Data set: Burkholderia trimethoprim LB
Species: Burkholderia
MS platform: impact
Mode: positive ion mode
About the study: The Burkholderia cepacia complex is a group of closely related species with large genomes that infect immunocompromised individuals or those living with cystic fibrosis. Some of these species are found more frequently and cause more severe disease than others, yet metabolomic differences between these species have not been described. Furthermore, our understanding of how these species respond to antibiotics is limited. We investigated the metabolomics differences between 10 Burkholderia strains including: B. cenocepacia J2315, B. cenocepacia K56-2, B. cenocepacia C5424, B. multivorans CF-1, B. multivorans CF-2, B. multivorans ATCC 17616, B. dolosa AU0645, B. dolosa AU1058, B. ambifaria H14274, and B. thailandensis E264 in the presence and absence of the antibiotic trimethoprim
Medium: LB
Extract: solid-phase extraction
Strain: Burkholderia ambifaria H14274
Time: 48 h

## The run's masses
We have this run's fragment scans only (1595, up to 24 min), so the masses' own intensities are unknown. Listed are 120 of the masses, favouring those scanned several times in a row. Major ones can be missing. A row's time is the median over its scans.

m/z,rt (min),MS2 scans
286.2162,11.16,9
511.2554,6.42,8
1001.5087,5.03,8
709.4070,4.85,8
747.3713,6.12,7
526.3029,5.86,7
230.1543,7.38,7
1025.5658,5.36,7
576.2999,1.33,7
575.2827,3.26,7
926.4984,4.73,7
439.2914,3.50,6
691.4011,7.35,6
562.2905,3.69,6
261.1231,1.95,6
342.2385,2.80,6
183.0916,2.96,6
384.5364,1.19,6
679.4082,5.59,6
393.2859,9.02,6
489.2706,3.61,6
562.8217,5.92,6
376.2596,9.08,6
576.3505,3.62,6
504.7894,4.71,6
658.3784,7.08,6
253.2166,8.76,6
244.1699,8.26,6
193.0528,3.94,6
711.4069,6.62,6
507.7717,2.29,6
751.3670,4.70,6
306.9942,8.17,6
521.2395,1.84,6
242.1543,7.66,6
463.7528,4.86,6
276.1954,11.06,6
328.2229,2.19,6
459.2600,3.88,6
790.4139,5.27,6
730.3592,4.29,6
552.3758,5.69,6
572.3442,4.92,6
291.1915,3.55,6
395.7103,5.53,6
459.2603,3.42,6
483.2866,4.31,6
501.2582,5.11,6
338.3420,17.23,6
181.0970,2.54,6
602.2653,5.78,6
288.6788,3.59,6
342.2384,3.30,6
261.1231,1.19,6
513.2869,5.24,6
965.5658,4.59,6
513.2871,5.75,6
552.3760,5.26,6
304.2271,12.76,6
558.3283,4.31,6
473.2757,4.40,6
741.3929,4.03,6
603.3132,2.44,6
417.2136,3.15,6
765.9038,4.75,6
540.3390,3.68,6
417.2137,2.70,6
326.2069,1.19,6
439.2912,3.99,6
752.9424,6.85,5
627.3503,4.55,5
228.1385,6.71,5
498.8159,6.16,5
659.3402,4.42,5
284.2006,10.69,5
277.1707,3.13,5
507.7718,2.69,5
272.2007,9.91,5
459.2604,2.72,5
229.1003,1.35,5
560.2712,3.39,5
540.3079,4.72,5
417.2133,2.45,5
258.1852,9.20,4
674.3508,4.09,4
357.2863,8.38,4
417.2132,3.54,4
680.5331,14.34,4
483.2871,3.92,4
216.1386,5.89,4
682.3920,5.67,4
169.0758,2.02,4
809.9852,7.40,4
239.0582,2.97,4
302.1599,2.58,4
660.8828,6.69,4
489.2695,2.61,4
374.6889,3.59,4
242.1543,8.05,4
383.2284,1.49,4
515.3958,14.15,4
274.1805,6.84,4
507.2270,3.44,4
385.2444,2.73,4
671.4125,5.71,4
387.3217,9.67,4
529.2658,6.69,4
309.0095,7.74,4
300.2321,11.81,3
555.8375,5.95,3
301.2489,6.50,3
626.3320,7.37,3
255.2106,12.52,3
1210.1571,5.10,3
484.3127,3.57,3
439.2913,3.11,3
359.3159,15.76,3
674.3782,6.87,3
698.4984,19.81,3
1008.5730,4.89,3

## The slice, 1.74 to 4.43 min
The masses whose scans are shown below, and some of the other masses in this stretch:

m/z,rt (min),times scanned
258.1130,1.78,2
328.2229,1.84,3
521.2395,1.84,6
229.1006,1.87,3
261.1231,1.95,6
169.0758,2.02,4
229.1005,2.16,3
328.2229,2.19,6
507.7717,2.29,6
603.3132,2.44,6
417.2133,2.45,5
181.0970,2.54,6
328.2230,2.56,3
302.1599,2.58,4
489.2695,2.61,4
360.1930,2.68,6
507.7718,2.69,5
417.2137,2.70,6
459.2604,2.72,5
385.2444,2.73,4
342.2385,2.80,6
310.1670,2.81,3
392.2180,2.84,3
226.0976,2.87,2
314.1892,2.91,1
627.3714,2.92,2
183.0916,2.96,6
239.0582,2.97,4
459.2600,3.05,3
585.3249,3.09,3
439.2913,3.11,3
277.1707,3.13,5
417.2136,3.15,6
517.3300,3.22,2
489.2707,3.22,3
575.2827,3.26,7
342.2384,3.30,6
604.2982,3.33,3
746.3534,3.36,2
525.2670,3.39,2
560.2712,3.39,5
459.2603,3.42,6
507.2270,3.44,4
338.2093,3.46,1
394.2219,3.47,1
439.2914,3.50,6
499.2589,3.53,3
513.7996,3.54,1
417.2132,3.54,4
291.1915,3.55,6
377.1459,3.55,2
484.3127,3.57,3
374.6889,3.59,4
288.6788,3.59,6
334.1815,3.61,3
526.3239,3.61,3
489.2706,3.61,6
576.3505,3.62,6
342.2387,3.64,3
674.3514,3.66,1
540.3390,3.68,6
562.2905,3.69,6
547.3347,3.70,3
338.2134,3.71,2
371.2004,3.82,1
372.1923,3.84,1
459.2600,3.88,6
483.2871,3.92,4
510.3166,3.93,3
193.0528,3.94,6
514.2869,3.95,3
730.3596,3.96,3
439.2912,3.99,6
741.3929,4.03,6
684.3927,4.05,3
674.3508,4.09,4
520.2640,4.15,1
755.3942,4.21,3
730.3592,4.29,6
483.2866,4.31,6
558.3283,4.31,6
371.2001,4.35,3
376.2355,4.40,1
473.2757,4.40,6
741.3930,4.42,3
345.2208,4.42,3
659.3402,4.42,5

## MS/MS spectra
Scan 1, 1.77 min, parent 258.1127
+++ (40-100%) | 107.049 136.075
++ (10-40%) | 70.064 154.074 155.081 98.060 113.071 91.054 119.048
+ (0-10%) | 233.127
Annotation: Ion formula probably C15H16NO3+. Confidence 0.59.
Peak assignments: 70.064 C4H8N+; 91.054 C7H7+; 98.060 C5H8NO+; 107.049 C7H7O+; 119.048 C8H7O+; 136.075 C8H10NO+

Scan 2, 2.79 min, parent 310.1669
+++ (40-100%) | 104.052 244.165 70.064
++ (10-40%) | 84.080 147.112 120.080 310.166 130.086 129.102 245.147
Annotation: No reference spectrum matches. No confident formula. By mass alone: 120.080 C8H10N+, 84.080 C5H10N+. Possible markers: 120.080 (phenylalanine immonium), 84.080 (lysine or pipecolate immonium).

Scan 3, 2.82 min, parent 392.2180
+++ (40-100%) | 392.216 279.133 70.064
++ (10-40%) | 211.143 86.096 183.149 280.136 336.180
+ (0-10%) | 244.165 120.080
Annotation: [M+H]+ of C20H29N3O5; a weak lead is Ile-Pro-Tyr, CCC(C)C(N)C(=O)N1CCCC1C(=O)NC(Cc1ccc(O)cc1)C(=O)O or something close to it. Confidence 0.53. Class: Carboxylic acids and derivatives.
Possible structures for C20H29N3O5 [M+H]+ (probability): Ile-Pro-Tyr, CCC(C)C(N)C(=O)N1CCCC1C(=O)NC(Cc1ccc(O)cc1)C(=O)O (0.29); Leu-Pro-Tyr, CC(C)CC(N)C(=O)N1CCCC1C(=O)NC(Cc1ccc(O)cc1)C(=O)O (0.15); other (0.56)
Peak assignments: 70.064 C4H8N+; 86.096 C5H12N+; 120.080 C8H10N+; 211.143 C11H19N2O2+; 244.165 C11H22N3O3+; 279.133 C14H19N2O4+; 336.180 C18H26NO5+ (loss of C2H4N2); 392.216 C20H30N3O5+ (precursor)

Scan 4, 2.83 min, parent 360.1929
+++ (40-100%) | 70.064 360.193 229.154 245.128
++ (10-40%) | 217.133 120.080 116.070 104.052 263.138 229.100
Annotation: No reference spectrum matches. No confident formula. By mass alone: 120.080 C8H10N+, 116.070 C5H10NO2+. Possible markers: 120.080 (phenylalanine immonium).

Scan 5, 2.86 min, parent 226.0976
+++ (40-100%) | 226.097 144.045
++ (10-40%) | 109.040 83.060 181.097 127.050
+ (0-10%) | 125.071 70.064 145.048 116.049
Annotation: Likely formula C13H11N3O ([M+H]+, ion C13H12N3O+). Confidence 0.93. Class: Indoles and derivatives. A better scan would help confirm this.
Peak assignments: 83.060 C4H7N2+; 109.040 C5H5N2O+; 116.049 C8H6N+; 144.045 C9H6NO+ (loss of C4H6N2); 226.097 C13H12N3O+ (precursor)

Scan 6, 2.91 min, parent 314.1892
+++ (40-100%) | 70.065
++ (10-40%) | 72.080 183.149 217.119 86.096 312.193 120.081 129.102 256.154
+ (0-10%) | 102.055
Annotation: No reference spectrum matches. Candidate ion formulas, none certain: C23H24N+, score 0.11; C15H28N3O2S+, score 0.10. By mass alone: 129.102 C6H13N2O+, 120.081 C8H10N+, 102.055 C4H8NO2+, 86.096 C5H12N+, 72.080 C4H10N+, 70.065 C4H8N+. Possible markers: 86.096 (leucine or isoleucine immonium), 70.065 (proline immonium).

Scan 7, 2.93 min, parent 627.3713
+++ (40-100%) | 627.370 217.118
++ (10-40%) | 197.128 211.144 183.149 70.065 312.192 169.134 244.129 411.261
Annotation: [M+H]+ of C29H50N6O9; a weak lead is CCC(C)C(NC(=O)C1CCCN1C(=O)C(N)C(C)C)C(=O)NC(C(=O)N1CCCC1C(=O)NC(C(=O)O)C(C)O)C(C)O or something close to it. Confidence 0.52. Class: Polypeptides.
Possible structures for C29H50N6O9 [M+H]+ (probability): CCC(C)C(NC(=O)C1CCCN1C(=O)C(N)C(C)C)C(=O)NC(C(=O)N1CCCC1C(=O)NC(C(=O)O)C(C)O)C(C)O (0.12); CC(C)CC(NC(=O)C1CCCN1C(=O)C(N)C(C)C)C(=O)NC(C(=O)N1CCCC1C(=O)NC(C(=O)O)C(C)O)C(C)O (in silico) (0.03); other (0.85)
Peak assignments: 70.065 C4H8N+; 169.134 C9H17N2O+; 197.128 C10H17N2O2+; 211.144 C11H19N2O2+; 217.118 C9H17N2O4+; 244.129 C10H18N3O4+; 312.192 C15H26N3O4+; 627.370 C29H51N6O9+ (precursor)

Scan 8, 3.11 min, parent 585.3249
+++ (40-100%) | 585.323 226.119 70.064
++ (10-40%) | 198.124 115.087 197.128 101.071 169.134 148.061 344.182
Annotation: [M+H]+ of C26H44N6O9; a weak lead is CC(C)CC(NC(=O)C(CCC(N)=O)NC(=O)C1CCCN1C(=O)C(N)C(C)C)C(=O)NC(CCC(=O)O)C(=O)O or something close to it. Confidence 0.52.
Possible structures for C26H44N6O9 [M+H]+ (probability): CC(C)CC(NC(=O)C(CCC(N)=O)NC(=O)C1CCCN1C(=O)C(N)C(C)C)C(=O)NC(CCC(=O)O)C(=O)O (0.14); other (0.86)
Peak assignments: 70.064 C4H8N+; 101.071 C4H9N2O+; 115.087 C5H11N2O+; 148.061 C5H10NO4+; 169.134 C9H17N2O+; 197.128 C10H17N2O2+; 198.124 C9H16N3O2+; 226.119 C10H16N3O3+; 344.182 C15H26N3O6+; 585.323 C26H45N6O9+ (precursor)

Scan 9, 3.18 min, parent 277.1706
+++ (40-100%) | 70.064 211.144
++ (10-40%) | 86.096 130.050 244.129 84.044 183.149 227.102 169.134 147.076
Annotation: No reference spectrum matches. No confident formula. By mass alone: 169.134 C9H17N2O+, 86.096 C5H12N+, 84.044 C4H6NO+, 70.064 C4H8N+. Possible markers: 86.096 (leucine or isoleucine immonium), 84.044 (glutamate or glutamine fragment), 70.064 (proline immonium).

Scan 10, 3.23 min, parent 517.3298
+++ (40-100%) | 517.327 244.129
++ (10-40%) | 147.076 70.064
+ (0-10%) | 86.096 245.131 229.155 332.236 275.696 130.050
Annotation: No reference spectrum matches. No confident formula. By mass alone: 147.076 C5H11N2O3+, 130.050 C5H8NO3+, 86.096 C5H12N+, 70.064 C4H8N+. Possible markers: 86.096 (leucine or isoleucine immonium), 70.064 (proline immonium).

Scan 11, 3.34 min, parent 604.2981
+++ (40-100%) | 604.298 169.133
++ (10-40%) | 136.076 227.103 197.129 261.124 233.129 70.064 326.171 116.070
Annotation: [M+H]+ of C29H41N5O9; probably beta-casochemotide-1, CC(C)C(NC(=O)C1CCCN1C(=O)C(N)Cc1ccc(O)cc1)C(=O)NC(CCC(=O)O)C(=O)N1CCCC1C(=O)O or a near isomer. Confidence 0.75. Class: Polypeptides.
Peak assignments: 70.064 C4H8N+; 116.070 C5H10NO2+; 136.076 C8H10NO+; 169.133 C9H17N2O+; 197.129 C10H17N2O2+; 227.103 C10H15N2O4+; 233.129 C13H17N2O2+; 261.124 C14H17N2O3+; 326.171 C15H24N3O5+; 604.298 C29H42N5O9+ (precursor)

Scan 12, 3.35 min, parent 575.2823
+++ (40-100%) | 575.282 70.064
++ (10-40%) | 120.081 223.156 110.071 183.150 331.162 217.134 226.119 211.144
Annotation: [M+H]+ of C27H38N6O8; probably NC(=O)CCC(NC(=O)C1CCCN1C(=O)C1CCCN1C(=O)C(N)Cc1ccccc1)C(=O)NC(CO)C(=O)O or a near isomer. Confidence 0.75. Class: Polypeptides.
Peak assignments: 70.064 C4H8N+; 110.071 C5H8N3+; 120.081 C8H10N+; 211.144 C11H19N2O2+; 217.134 C13H17N2O+; 223.156 C11H19N4O+; 226.119 C10H16N3O3+; 331.162 C13H23N4O6+; 575.282 C27H39N6O8+ (precursor)

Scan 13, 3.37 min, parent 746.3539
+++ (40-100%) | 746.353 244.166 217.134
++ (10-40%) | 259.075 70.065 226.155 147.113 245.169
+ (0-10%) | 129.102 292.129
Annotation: Likely formula C35H51N7O9S ([M+H]+, ion C35H52N7O9S+). Confidence 0.88. Class: Polypeptides.
Possible structures for C35H51N7O9S [M+H]+ (probability): CS(=O)CCC(NC(=O)C1CCC(=O)N1)C(=O)N1CCCC1C(=O)NC(Cc1ccccc1)C(=O)N1CCCC1C(=O)NC(CCCCN)C(=O)O (in silico) (0.20); other (0.80)
Peak assignments: 70.065 C4H8N+; 129.102 C6H13N2O+; 147.113 C6H15N2O2+; 217.134 C13H17N2O+; 226.155 C11H20N3O2+; 244.166 C11H22N3O3+; 746.353 C35H52N7O9S+ (precursor)

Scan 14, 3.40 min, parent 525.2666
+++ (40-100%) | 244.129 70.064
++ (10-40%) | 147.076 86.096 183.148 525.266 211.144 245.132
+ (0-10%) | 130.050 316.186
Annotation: Likely formula C23H36N6O8 ([M+H]+, ion C23H37N6O8+). Confidence 0.90. Class: Polypeptides.
Possible structures for C23H36N6O8 [M+H]+ (probability): CC(C)CC(NC(=O)CNC(=O)C1CCC(=O)N1)C(=O)N1CCCC1C(=O)NC(CCC(N)=O)C(=O)O (in silico) (0.09); CCC(C)C(NC(=O)CNC(=O)C1CCC(=O)N1)C(=O)N1CCCC1C(=O)NC(CCC(N)=O)C(=O)O (in silico) (0.04); other (0.87)
Peak assignments: 70.064 C4H8N+; 86.096 C5H12N+; 130.050 C5H8NO3+; 147.076 C5H11N2O3+; 211.144 C11H19N2O2+; 244.129 C10H18N3O4+; 316.186 C14H26N3O5+; 525.266 C23H37N6O8+ (precursor)

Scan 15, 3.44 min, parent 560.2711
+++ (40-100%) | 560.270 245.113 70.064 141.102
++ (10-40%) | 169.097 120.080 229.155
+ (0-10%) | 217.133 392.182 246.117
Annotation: [M+H]+ of C27H37N5O8; probably CC(N)C(=O)N1CCCC1C(=O)NC(Cc1ccccc1)C(=O)N1CCCC1C(=O)NC(CCC(=O)O)C(=O)O or a near isomer. Confidence 0.76. Class: Polypeptides.
Peak assignments: 70.064 C4H8N+; 120.080 C8H10N+; 141.102 C7H13N2O+; 169.097 C8H13N2O2+; 217.133 C13H17N2O+; 229.155 C11H21N2O3+; 245.113 C10H17N2O5+; 392.182 C19H26N3O6+; 560.270 C27H38N5O8+ (precursor)

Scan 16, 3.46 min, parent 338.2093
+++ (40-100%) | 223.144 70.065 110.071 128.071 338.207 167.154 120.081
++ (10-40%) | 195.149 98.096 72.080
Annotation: Ion formula probably C17H28N3O4+. Confidence 0.77.
Peak assignments: 70.065 C4H8N+; 72.080 C4H10N+; 98.096 C6H12N+; 110.071 C5H8N3+; 120.081 C8H10N+; 128.071 C6H10NO2+; 167.154 C10H19N2+; 195.149 C11H19N2O+; 223.144 C12H19N2O2+; 338.207 C17H28N3O4+ (precursor)

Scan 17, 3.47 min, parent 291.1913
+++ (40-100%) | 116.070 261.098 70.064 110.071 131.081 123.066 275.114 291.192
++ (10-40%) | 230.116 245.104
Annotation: Likely formula C13H26N2O5 ([M+H]+, ion C13H27N2O5+). Confidence 0.75.
Peak assignments: 70.064 C4H8N+; 116.070 C5H10NO2+; 123.066 C4H11O4+; 131.081 C5H11N2O2+; 291.192 C13H27N2O5+ (precursor)

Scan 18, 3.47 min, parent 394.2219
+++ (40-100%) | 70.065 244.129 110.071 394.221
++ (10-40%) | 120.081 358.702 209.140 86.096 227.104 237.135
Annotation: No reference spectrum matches. No confident formula. By mass alone: 120.081 C8H10N+, 110.071 C5H8N3+, 86.096 C5H12N+, 70.065 C4H8N+. Possible markers: 120.081 (phenylalanine immonium), 110.071 (histidine immonium), 86.096 (leucine or isoleucine immonium).

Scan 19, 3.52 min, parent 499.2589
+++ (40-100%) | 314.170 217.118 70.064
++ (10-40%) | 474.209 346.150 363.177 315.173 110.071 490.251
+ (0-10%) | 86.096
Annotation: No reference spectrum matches. No confident formula. By mass alone: 110.071 C5H8N3+, 86.096 C5H12N+, 70.064 C4H8N+. Possible markers: 70.064 (proline immonium).

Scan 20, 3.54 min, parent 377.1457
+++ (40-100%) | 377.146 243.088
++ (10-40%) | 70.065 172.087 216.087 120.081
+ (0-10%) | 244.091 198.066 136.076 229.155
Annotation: Likely Riboflavin, Cc1cc2nc3c(=O)[nH]c(=O)nc-3n(CC(O)C(O)C(O)CO)c2cc1C (C17H20N4O6, [M+H]+). Confidence 0.81.
Possible structures for C17H20N4O6 [M+H]+ (probability): Riboflavin, Cc1cc2nc3c(=O)[nH]c(=O)nc-3n(CC(O)C(O)C(O)CO)c2cc1C (0.81); Cc1cc2nc3[nH]c(=O)n(CC(O)C(O)C(O)CO)c(=O)c3nc2cc1C (0.03); Cc1cccc2c1nc1c(=O)n(C)c(=O)nc-1n2CC(O)C(O)C(O)CO (0.03); other (0.13)
Peak assignments: 70.065 C4H8N+; 120.081 C8H10N+; 136.076 C8H10NO+; 172.087 C10H10N3+; 198.066 C11H8N3O+; 216.087 C9H14NO5+; 377.146 C17H21N4O6+ (precursor)

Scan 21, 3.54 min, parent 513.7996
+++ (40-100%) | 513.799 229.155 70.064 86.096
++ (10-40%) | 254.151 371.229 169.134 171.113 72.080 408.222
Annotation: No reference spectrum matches. No confident formula. By mass alone: 171.113 C8H15N2O2+, 169.134 C9H17N2O+, 86.096 C5H12N+, 72.080 C4H10N+, 70.064 C4H8N+. Possible markers: 86.096 (leucine or isoleucine immonium), 70.064 (proline immonium).

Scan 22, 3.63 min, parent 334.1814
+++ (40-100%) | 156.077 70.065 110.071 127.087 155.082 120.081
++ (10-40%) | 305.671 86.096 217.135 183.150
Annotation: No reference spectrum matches. No confident formula. By mass alone: 127.087 C6H11N2O+, 120.081 C8H10N+, 110.071 C5H8N3+, 86.096 C5H12N+, 70.065 C4H8N+. Possible markers: 120.081 (phenylalanine immonium), 110.071 (histidine immonium), 86.096 (leucine or isoleucine immonium).

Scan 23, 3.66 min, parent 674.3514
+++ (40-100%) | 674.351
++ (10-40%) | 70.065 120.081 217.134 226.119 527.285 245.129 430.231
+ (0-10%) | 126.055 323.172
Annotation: [M+H]+ of C32H47N7O9; probably CC(C)C(NC(=O)C(CO)NC(=O)C(CCC(N)=O)NC(=O)C1CCCN1C(=O)C1CCCN1C(=O)C(N)Cc1ccccc1)C(=O)O or a near isomer. Confidence 0.77. Class: Polypeptides.
Peak assignments: 70.065 C4H8N+; 120.081 C8H10N+; 126.055 C6H8NO2+; 217.134 C13H17N2O+; 226.119 C10H16N3O3+; 245.129 C14H17N2O2+; 674.351 C32H48N7O9+ (precursor)

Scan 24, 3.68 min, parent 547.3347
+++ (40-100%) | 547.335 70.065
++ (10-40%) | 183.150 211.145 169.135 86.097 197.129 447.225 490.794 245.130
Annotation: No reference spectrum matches. No confident formula. By mass alone: 86.097 C5H12N+, 70.065 C4H8N+. Possible markers: 86.097 (leucine or isoleucine immonium), 70.065 (proline immonium).

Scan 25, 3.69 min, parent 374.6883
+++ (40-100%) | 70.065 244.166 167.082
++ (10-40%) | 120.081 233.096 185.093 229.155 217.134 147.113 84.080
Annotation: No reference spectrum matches. No confident formula. By mass alone: 147.113 C6H15N2O2+, 120.081 C8H10N+, 84.080 C5H10N+, 70.065 C4H8N+. Possible markers: 120.081 (phenylalanine immonium), 84.080 (lysine or pipecolate immonium), 70.065 (proline immonium).

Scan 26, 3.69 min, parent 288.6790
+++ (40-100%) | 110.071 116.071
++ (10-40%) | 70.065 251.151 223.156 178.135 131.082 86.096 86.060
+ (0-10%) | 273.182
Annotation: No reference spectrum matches. No confident formula. By mass alone: 86.096 C5H12N+, 86.060 C4H8NO+, 70.065 C4H8N+. Possible markers: 86.096 (leucine or isoleucine immonium), 70.065 (proline immonium).

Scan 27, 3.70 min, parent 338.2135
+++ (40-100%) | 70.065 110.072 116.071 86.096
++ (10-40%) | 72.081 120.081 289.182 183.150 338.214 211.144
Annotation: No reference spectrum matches. No confident formula. By mass alone: 120.081 C8H10N+, 116.071 C5H10NO2+, 86.096 C5H12N+, 72.081 C4H10N+, 70.065 C4H8N+. Possible markers: 120.081 (phenylalanine immonium), 86.096 (leucine or isoleucine immonium), 70.065 (proline immonium).

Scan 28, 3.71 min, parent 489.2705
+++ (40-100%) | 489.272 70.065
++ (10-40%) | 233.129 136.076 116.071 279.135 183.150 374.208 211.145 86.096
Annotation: [M+H]+ of C25H36N4O6; a weak lead is CC(C)CC(N)C(=O)N1CCCC1C(=O)NC(Cc1ccc(O)cc1)C(=O)N1CCCC1C(=O)O or something close to it. Confidence 0.52. Class: Polypeptides.
Possible structures for C25H36N4O6 [M+H]+ (probability): CC(C)CC(N)C(=O)N1CCCC1C(=O)NC(Cc1ccc(O)cc1)C(=O)N1CCCC1C(=O)O (0.11); other (0.89)
Peak assignments: 70.065 C4H8N+; 86.096 C5H12N+; 116.071 C5H10NO2+; 136.076 C8H10NO+; 211.145 C11H19N2O2+; 233.129 C13H17N2O2+; 279.135 C14H19N2O4+; 374.208 C20H28N3O4+; 489.272 C25H37N4O6+ (precursor)

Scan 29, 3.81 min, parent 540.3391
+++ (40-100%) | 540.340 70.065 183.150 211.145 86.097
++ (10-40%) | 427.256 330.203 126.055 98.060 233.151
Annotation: [M+H]+ of C26H45N5O7; a weak lead is CCC(C)C(N)C(=O)N1CCCC1C(=O)N1CCCC1C(=O)NC(CC(C)C)C(=O)NC(C(=O)O)C(C)O or something close to it. Confidence 0.52.
Possible structures for C26H45N5O7 [M+H]+ (probability): CCC(C)C(N)C(=O)N1CCCC1C(=O)N1CCCC1C(=O)NC(CC(C)C)C(=O)NC(C(=O)O)C(C)O (0.28); CCC(C)C(N)C(=O)N1CCCC1C(=O)N1CCCC1C(=O)NC(C(=O)NC(C(=O)O)C(C)O)C(C)CC (in silico) (0.03); CC(C)CC(N)C(=O)N1CCCC1C(=O)N1CCCC1C(=O)NC(CC(C)C)C(=O)NC(C(=O)O)C(C)O (in silico) (0.03); other (0.66)
Peak assignments: 70.065 C4H8N+; 86.097 C5H12N+; 98.060 C5H8NO+; 126.055 C6H8NO2+; 211.145 C11H19N2O2+; 233.151 C10H21N2O4+; 330.203 C15H28N3O5+; 427.256 C20H35N4O6+; 540.340 C26H46N5O7+ (precursor)

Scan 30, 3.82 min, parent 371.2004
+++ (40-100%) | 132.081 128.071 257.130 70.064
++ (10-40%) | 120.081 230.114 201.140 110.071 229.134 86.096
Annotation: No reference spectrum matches. No confident formula. By mass alone: 132.081 C9H10N+, 128.071 C6H10NO2+, 120.081 C8H10N+, 86.096 C5H12N+, 70.064 C4H8N+. Possible markers: 120.081 (phenylalanine immonium), 86.096 (leucine or isoleucine immonium), 70.064 (proline immonium).

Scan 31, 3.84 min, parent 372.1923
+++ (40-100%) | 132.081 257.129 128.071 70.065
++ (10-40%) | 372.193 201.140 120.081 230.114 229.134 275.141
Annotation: Likely formula C20H25N3O4 ([M+H]+, ion C20H26N3O4+). Confidence 0.72. Class: Carboxylic acids and derivatives.
Peak assignments: 70.065 C4H8N+; 120.081 C8H10N+; 128.071 C6H10NO2+; 132.081 C9H10N+; 201.140 C13H17N2+; 229.134 C14H17N2O+; 230.114 C9H16N3O4+; 257.129 C15H17N2O2+; 275.141 C18H17N3+•; 372.193 C20H26N3O4+ (precursor)

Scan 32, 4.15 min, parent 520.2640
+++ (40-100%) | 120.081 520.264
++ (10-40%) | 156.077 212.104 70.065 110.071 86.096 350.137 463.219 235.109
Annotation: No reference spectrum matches. No confident formula. By mass alone: 120.081 C8H10N+, 86.096 C5H12N+, 70.065 C4H8N+. Possible markers: 120.081 (phenylalanine immonium), 86.096 (leucine or isoleucine immonium), 70.065 (proline immonium).

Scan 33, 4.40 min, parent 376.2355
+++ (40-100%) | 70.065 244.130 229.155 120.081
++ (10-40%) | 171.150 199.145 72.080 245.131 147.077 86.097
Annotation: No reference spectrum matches. No confident formula. By mass alone: 171.150 C9H19N2O+, 120.081 C8H10N+, 86.097 C5H12N+, 72.080 C4H10N+, 70.065 C4H8N+. Possible markers: 120.081 (phenylalanine immonium), 86.097 (leucine or isoleucine immonium), 70.065 (proline immonium).

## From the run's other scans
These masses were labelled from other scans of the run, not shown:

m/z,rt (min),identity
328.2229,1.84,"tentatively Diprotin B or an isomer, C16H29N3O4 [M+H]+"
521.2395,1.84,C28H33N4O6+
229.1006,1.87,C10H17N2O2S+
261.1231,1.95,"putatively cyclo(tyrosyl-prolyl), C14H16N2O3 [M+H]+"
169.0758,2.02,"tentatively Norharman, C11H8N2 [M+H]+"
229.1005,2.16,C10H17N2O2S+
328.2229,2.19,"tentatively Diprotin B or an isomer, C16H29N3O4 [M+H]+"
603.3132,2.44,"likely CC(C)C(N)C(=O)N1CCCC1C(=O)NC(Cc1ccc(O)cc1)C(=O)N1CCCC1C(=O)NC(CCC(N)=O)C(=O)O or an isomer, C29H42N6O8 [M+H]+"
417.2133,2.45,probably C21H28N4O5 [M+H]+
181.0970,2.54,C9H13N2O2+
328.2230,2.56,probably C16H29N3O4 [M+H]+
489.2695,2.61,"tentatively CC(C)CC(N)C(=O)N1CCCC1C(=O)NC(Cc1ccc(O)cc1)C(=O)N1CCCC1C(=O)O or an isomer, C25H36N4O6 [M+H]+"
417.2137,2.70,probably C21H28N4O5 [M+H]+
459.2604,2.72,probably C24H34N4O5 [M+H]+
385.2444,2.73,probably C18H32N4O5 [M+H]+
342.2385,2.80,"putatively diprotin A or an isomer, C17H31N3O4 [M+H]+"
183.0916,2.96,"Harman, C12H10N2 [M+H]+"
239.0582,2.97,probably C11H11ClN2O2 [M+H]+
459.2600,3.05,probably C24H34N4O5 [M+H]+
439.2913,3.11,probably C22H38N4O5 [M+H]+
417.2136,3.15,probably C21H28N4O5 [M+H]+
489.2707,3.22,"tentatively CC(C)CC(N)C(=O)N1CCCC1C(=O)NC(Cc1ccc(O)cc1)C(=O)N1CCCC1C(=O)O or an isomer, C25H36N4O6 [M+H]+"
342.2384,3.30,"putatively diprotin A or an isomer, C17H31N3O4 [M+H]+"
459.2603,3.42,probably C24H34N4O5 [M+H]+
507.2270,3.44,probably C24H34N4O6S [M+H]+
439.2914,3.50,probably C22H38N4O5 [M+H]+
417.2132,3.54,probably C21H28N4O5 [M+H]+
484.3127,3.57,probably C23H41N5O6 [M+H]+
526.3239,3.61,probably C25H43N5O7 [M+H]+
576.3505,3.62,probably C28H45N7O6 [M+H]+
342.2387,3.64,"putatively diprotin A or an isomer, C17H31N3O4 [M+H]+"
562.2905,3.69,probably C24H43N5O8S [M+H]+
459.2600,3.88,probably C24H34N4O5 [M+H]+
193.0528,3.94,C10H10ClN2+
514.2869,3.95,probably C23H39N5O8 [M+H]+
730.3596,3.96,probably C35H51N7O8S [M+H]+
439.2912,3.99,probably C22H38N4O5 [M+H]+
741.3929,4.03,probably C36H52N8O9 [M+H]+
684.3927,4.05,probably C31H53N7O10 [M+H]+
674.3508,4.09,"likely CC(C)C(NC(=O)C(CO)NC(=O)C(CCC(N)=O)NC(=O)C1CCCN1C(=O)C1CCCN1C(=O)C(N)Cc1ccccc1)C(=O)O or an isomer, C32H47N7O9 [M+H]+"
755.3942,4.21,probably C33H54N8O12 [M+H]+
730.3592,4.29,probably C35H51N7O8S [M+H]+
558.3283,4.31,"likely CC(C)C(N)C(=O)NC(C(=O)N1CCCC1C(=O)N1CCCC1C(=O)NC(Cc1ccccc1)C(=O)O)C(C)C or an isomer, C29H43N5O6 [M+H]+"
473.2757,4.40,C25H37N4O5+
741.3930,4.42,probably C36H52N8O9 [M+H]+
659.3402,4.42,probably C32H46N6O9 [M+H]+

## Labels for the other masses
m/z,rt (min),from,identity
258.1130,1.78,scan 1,tentatively C15H16NO3+
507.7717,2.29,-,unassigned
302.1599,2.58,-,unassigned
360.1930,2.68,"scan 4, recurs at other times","unassigned (perhaps background, or a peak's tail)"
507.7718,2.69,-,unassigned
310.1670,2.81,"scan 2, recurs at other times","unassigned (perhaps background, or a peak's tail)"
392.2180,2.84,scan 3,"tentatively Ile-Pro-Tyr or an isomer, C20H29N3O5 [M+H]+"
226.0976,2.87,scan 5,probably C13H11N3O [M+H]+
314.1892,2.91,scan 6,unassigned
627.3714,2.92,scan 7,"tentatively CCC(C)C(NC(=O)C1CCCN1C(=O)C(N)C(C)C)C(=O)NC(C(=O)N1CCCC1C(=O)NC(C(=O)O)C(C)O)C(C)O or an isomer, C29H50N6O9 [M+H]+"
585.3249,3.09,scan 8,"tentatively CC(C)CC(NC(=O)C(CCC(N)=O)NC(=O)C1CCCN1C(=O)C(N)C(C)C)C(=O)NC(CCC(=O)O)C(=O)O or an isomer, C26H44N6O9 [M+H]+"
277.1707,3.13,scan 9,unassigned
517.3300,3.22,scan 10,unassigned
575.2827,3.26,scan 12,"likely NC(=O)CCC(NC(=O)C1CCCN1C(=O)C1CCCN1C(=O)C(N)Cc1ccccc1)C(=O)NC(CO)C(=O)O or an isomer, C27H38N6O8 [M+H]+"
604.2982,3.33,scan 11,"likely beta-casochemotide-1 or an isomer, C29H41N5O9 [M+H]+"
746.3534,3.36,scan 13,probably C35H51N7O9S [M+H]+
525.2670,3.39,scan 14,probably C23H36N6O8 [M+H]+
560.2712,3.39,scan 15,"likely CC(N)C(=O)N1CCCC1C(=O)NC(Cc1ccccc1)C(=O)N1CCCC1C(=O)NC(CCC(=O)O)C(=O)O or an isomer, C27H37N5O8 [M+H]+"
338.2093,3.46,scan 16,tentatively C17H28N3O4+
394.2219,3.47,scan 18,unassigned
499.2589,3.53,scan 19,unassigned
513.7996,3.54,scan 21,unassigned
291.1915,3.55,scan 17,probably C13H26N2O5 [M+H]+
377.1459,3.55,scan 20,"likely Riboflavin, C17H20N4O6 [M+H]+"
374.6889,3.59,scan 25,unassigned
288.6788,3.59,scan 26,unassigned
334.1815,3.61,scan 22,unassigned
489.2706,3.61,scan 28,"tentatively CC(C)CC(N)C(=O)N1CCCC1C(=O)NC(Cc1ccc(O)cc1)C(=O)N1CCCC1C(=O)O or an isomer, C25H36N4O6 [M+H]+"
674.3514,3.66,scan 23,"likely CC(C)C(NC(=O)C(CO)NC(=O)C(CCC(N)=O)NC(=O)C1CCCN1C(=O)C1CCCN1C(=O)C(N)Cc1ccccc1)C(=O)O or an isomer, C32H47N7O9 [M+H]+"
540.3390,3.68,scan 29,"tentatively CCC(C)C(N)C(=O)N1CCCC1C(=O)N1CCCC1C(=O)NC(CC(C)C)C(=O)NC(C(=O)O)C(C)O or an isomer, C26H45N5O7 [M+H]+"
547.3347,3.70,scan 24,unassigned
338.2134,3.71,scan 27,unassigned
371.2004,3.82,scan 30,unassigned
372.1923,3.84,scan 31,probably C20H25N3O4 [M+H]+
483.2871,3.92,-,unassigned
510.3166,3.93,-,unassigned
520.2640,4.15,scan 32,unassigned
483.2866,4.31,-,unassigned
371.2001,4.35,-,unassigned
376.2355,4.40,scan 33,unassigned
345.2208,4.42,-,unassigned